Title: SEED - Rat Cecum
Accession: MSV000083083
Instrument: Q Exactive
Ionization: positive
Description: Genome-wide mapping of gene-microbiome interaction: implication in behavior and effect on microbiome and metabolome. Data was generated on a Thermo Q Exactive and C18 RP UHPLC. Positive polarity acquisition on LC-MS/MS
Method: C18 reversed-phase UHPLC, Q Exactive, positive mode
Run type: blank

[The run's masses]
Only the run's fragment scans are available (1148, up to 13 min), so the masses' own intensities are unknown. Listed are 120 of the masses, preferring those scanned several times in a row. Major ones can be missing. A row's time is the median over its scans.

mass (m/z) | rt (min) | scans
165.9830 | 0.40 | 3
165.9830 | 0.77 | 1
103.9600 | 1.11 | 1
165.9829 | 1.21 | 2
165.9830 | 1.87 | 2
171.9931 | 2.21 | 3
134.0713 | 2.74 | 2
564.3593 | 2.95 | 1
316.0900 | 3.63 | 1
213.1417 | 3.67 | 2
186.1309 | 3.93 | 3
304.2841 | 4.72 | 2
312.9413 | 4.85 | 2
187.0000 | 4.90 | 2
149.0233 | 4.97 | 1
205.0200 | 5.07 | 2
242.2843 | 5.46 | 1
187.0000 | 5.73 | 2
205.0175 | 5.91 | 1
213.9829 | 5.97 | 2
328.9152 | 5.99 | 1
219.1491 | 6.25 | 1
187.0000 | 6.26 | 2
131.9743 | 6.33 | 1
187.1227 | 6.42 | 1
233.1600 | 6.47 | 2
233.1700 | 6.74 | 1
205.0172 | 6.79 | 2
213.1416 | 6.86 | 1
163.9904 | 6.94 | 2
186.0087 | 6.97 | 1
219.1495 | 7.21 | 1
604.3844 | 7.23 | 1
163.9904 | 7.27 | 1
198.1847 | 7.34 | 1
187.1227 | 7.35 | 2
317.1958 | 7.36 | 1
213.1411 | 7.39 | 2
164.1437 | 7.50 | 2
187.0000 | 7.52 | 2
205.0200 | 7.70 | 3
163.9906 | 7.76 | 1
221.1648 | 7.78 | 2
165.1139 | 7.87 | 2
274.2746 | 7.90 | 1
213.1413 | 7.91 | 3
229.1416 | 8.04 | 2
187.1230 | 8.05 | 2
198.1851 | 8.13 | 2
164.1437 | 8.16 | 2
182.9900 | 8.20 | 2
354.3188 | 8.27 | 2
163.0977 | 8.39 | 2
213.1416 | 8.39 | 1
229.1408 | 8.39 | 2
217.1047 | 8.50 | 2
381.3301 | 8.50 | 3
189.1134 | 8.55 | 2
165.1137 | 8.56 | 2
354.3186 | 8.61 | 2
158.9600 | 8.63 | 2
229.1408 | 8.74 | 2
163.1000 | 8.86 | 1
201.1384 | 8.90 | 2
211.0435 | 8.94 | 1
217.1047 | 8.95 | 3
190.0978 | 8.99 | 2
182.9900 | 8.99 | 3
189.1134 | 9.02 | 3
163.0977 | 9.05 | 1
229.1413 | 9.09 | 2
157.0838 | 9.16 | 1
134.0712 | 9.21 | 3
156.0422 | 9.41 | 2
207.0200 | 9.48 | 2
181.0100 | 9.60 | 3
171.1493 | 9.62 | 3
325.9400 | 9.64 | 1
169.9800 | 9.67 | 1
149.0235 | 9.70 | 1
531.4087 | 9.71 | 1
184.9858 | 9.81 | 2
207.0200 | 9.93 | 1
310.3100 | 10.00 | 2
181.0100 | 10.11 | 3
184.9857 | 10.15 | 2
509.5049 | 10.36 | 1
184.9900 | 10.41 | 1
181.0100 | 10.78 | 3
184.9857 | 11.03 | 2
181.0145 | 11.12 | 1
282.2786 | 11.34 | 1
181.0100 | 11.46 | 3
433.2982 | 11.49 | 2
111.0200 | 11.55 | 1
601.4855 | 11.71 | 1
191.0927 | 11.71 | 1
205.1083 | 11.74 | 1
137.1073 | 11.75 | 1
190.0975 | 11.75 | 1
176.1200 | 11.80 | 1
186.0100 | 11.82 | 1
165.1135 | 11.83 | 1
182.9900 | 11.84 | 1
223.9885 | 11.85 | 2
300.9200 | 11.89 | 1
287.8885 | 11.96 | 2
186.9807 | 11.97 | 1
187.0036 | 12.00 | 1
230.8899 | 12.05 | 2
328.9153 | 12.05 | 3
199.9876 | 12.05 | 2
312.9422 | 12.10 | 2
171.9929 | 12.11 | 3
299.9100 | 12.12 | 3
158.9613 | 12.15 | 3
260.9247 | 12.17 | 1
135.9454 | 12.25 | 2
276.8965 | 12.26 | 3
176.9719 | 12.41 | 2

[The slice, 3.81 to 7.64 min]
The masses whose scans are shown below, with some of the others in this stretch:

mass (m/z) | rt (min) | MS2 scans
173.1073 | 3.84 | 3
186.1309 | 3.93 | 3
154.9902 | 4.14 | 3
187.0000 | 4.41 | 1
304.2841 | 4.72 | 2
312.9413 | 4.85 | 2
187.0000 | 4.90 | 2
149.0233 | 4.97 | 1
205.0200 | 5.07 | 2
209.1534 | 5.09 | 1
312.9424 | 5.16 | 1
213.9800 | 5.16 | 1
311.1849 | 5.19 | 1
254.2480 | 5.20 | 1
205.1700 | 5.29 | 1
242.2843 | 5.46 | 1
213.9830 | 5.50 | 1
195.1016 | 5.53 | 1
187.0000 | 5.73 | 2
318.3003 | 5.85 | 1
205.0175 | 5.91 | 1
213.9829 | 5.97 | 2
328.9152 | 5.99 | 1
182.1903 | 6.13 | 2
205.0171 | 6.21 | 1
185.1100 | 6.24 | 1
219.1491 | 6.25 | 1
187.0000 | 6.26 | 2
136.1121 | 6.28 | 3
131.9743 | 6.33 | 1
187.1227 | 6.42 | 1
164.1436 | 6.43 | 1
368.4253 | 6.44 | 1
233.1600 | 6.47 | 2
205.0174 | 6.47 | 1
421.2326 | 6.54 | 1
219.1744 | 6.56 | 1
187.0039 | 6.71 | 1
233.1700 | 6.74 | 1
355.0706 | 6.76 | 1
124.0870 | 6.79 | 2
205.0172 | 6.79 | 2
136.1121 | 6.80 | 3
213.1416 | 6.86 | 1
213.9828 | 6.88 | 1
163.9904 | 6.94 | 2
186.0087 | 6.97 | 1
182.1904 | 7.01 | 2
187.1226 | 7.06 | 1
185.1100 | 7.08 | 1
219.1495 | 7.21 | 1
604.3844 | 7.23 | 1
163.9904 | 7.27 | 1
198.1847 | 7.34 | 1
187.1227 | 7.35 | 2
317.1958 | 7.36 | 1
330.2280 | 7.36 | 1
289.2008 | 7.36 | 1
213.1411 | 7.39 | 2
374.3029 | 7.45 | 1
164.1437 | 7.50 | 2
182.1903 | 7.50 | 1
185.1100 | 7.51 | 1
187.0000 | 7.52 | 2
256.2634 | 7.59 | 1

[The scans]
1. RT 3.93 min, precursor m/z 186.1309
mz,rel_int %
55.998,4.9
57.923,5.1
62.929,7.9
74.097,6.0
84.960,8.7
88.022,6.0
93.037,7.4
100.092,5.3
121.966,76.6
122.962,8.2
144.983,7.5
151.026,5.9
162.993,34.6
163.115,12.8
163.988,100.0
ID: Tentative composition C10H20NS+. A better scan would help confirm this. Much of the strong signal is not assigned to this ion.

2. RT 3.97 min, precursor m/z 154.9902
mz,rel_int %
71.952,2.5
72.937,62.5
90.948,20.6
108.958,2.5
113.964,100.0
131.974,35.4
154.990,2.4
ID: Reads as inorganic or metal-containing ion.

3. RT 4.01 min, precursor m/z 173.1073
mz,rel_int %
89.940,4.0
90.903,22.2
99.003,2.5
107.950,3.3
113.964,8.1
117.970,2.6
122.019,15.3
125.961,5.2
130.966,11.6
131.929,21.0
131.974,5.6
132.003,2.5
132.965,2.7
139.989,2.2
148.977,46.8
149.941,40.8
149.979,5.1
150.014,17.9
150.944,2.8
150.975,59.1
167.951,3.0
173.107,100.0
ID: Reads as inorganic or metal-containing ion.

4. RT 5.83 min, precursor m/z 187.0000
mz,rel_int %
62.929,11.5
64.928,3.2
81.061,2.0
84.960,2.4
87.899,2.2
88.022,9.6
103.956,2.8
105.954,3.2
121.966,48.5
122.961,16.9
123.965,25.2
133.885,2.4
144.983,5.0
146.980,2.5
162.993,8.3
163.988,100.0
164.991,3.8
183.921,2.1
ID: Reads as inorganic or metal-containing ion.

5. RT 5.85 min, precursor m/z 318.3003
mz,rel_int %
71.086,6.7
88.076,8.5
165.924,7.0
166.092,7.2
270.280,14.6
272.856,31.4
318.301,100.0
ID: Tentative composition C18H40NO3+.

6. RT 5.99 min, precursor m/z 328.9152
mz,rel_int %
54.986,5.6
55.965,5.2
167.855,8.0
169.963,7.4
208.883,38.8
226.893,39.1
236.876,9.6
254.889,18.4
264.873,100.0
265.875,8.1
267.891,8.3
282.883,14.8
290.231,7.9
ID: Reads as inorganic or metal-containing ion.

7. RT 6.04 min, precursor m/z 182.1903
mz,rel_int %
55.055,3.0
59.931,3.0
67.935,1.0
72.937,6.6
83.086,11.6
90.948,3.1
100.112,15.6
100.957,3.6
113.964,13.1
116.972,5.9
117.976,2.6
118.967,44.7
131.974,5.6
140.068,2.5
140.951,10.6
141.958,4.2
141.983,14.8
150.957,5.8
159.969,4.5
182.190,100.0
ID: Ion formula C12H24N+; adduct and structure open. A better scan would help confirm this.

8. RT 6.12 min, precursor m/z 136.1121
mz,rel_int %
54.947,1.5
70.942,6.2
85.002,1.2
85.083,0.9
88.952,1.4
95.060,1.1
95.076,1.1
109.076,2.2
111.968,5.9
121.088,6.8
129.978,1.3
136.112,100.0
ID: Ion formula C9H14N+; adduct and structure open.

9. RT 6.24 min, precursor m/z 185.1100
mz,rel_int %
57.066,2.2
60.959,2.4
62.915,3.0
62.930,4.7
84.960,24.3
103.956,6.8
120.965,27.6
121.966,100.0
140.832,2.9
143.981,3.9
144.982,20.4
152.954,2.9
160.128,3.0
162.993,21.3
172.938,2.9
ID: Reads as inorganic or metal-containing ion.

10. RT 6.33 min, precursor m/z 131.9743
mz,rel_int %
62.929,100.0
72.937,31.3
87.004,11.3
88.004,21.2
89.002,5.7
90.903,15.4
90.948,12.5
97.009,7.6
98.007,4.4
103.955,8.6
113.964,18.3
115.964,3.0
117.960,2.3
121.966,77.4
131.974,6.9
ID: Reads as inorganic or metal-containing ion.

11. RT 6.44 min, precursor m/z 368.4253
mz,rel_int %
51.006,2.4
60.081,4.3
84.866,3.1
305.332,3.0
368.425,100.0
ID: Tentative composition C25H54N+.

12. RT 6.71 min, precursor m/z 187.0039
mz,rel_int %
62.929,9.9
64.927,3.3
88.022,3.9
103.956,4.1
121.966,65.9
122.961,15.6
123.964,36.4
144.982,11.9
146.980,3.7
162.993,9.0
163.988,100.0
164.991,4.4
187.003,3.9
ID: Reads as inorganic or metal-containing ion.

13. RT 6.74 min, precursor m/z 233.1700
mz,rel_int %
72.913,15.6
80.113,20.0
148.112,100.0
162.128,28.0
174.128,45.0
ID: Not annotated.

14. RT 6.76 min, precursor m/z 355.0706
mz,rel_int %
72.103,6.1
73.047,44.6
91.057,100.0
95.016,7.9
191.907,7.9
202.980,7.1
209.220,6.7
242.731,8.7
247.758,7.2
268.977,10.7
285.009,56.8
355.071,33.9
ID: Reads as siloxane background ion.

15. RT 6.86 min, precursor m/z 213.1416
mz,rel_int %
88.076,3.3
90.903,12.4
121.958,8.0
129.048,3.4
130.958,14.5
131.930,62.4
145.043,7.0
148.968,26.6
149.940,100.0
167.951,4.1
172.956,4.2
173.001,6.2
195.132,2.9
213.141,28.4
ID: Reads as inorganic or metal-containing ion. A better scan would help confirm this.

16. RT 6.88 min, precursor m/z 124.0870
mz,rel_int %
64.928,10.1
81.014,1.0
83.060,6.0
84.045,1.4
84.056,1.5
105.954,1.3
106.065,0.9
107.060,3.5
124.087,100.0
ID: Ion formula C6H10N3+; adduct and structure open.

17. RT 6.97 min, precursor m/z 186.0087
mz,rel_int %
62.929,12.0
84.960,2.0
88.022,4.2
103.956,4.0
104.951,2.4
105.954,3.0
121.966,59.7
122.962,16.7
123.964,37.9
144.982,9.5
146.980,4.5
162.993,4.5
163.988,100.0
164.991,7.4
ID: Reads as inorganic or metal-containing ion.

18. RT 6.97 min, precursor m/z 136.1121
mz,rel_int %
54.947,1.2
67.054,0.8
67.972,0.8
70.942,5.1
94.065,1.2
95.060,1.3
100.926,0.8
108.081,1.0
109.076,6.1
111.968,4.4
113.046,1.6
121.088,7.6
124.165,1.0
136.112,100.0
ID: Ion formula C9H14N+; adduct and structure open.

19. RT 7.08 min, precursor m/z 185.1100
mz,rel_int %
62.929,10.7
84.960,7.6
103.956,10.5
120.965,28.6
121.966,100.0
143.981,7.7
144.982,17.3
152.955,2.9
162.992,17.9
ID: Reads as inorganic or metal-containing ion.

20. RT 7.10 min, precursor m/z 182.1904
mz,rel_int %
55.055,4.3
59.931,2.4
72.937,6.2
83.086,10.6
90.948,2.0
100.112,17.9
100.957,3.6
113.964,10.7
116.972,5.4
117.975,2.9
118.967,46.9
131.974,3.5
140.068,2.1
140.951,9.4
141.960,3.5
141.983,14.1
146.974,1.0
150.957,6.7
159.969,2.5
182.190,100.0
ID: Ion formula C12H24N+; adduct and structure open.

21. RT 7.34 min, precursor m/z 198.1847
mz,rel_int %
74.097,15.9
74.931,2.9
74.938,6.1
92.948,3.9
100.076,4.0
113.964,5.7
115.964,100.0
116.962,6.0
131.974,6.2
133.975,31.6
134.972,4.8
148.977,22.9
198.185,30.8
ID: Ion formula C12H24NO+; adduct and structure open. A better scan would help confirm this. Much of the strong signal is not assigned to this ion.

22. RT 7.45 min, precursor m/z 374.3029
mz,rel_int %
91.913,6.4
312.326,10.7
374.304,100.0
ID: Tentative composition C22H41NNaO2+. Another ion of the same compound would help confirm this.

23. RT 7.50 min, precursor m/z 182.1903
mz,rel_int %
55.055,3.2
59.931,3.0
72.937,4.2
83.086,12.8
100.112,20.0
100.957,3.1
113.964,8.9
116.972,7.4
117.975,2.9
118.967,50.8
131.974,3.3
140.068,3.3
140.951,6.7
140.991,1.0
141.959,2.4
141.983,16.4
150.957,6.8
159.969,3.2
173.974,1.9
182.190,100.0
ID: Ion formula C12H24N+; adduct and structure open.

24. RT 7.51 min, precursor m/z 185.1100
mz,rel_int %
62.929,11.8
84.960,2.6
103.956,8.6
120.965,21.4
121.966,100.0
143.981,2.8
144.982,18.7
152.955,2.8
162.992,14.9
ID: Reads as inorganic or metal-containing ion.

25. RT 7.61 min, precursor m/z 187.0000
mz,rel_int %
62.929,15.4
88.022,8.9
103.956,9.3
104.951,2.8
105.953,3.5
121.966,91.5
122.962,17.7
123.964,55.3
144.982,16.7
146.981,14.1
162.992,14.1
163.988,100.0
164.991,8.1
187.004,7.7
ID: Reads as inorganic or metal-containing ion.

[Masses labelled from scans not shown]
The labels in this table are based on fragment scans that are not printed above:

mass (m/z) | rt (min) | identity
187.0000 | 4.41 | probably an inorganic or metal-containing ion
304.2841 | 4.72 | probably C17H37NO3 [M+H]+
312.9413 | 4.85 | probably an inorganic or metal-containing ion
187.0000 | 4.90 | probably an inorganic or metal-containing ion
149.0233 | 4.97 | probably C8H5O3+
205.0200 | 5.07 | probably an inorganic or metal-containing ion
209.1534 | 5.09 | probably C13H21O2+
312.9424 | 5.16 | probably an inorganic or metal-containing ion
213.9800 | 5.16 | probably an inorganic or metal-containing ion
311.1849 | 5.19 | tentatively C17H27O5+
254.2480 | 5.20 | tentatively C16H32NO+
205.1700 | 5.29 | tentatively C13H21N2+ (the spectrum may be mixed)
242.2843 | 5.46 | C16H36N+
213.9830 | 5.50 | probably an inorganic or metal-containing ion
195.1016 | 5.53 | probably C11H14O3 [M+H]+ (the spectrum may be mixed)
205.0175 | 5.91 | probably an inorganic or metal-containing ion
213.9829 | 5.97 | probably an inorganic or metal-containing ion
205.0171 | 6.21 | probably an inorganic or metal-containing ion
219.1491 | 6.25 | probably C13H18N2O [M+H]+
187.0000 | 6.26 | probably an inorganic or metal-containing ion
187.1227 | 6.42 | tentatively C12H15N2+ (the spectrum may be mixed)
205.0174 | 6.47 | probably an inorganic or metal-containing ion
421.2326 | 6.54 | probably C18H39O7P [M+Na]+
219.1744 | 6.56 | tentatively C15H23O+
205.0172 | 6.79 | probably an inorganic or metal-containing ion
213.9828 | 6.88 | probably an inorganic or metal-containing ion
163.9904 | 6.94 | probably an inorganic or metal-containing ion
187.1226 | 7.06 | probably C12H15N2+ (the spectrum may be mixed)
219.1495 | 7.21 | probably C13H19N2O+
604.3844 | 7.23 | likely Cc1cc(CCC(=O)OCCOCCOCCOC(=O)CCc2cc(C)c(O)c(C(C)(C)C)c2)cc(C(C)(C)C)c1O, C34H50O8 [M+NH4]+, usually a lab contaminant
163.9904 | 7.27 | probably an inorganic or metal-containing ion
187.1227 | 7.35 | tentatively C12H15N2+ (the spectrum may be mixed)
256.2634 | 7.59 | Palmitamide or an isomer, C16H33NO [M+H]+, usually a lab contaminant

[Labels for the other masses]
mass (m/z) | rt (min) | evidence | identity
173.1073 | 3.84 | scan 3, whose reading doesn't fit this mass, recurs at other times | unlabelled (perhaps background, or a peak's tail)
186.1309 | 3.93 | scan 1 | tentatively C10H20NS+ (the spectrum may be mixed)
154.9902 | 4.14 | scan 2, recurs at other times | probably an inorganic or metal-containing ion (perhaps background, or a peak's tail)
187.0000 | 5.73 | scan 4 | probably an inorganic or metal-containing ion
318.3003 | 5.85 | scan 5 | tentatively C18H40NO3+
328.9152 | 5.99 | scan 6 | probably an inorganic or metal-containing ion
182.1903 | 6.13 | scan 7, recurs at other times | probably C12H24N+ (perhaps background, or a peak's tail)
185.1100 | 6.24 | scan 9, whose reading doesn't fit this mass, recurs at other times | unlabelled (perhaps background, or a peak's tail)
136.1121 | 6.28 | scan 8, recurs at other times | probably C9H14N+ (perhaps background, or a peak's tail)
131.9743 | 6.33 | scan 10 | probably an inorganic or metal-containing ion
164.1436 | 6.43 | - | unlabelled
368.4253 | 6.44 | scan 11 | tentatively C25H54N+
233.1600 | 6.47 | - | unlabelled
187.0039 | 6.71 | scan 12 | probably an inorganic or metal-containing ion
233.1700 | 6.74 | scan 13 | unlabelled
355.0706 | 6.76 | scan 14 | probably a siloxane background ion
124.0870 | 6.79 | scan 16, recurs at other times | probably C6H10N3+ (perhaps background, or a peak's tail)
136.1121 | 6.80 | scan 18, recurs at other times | probably C9H14N+ (perhaps background, or a peak's tail)
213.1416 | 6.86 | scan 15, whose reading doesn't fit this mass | unlabelled
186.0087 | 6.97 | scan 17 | probably an inorganic or metal-containing ion
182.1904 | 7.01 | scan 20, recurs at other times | probably C12H24N+ (perhaps background, or a peak's tail)
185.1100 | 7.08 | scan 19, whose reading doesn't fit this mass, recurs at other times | unlabelled (perhaps background, or a peak's tail)
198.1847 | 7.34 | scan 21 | probably C12H24NO+ (the spectrum may be mixed)
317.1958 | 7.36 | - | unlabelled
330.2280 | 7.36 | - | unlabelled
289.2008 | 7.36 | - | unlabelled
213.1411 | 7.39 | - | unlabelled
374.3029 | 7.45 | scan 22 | tentatively C22H41NNaO2+
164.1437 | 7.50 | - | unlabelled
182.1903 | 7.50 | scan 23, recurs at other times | probably C12H24N+ (perhaps background, or a peak's tail)
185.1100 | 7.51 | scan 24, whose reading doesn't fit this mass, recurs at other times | unlabelled (perhaps background, or a peak's tail)
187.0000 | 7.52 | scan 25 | probably an inorganic or metal-containing ion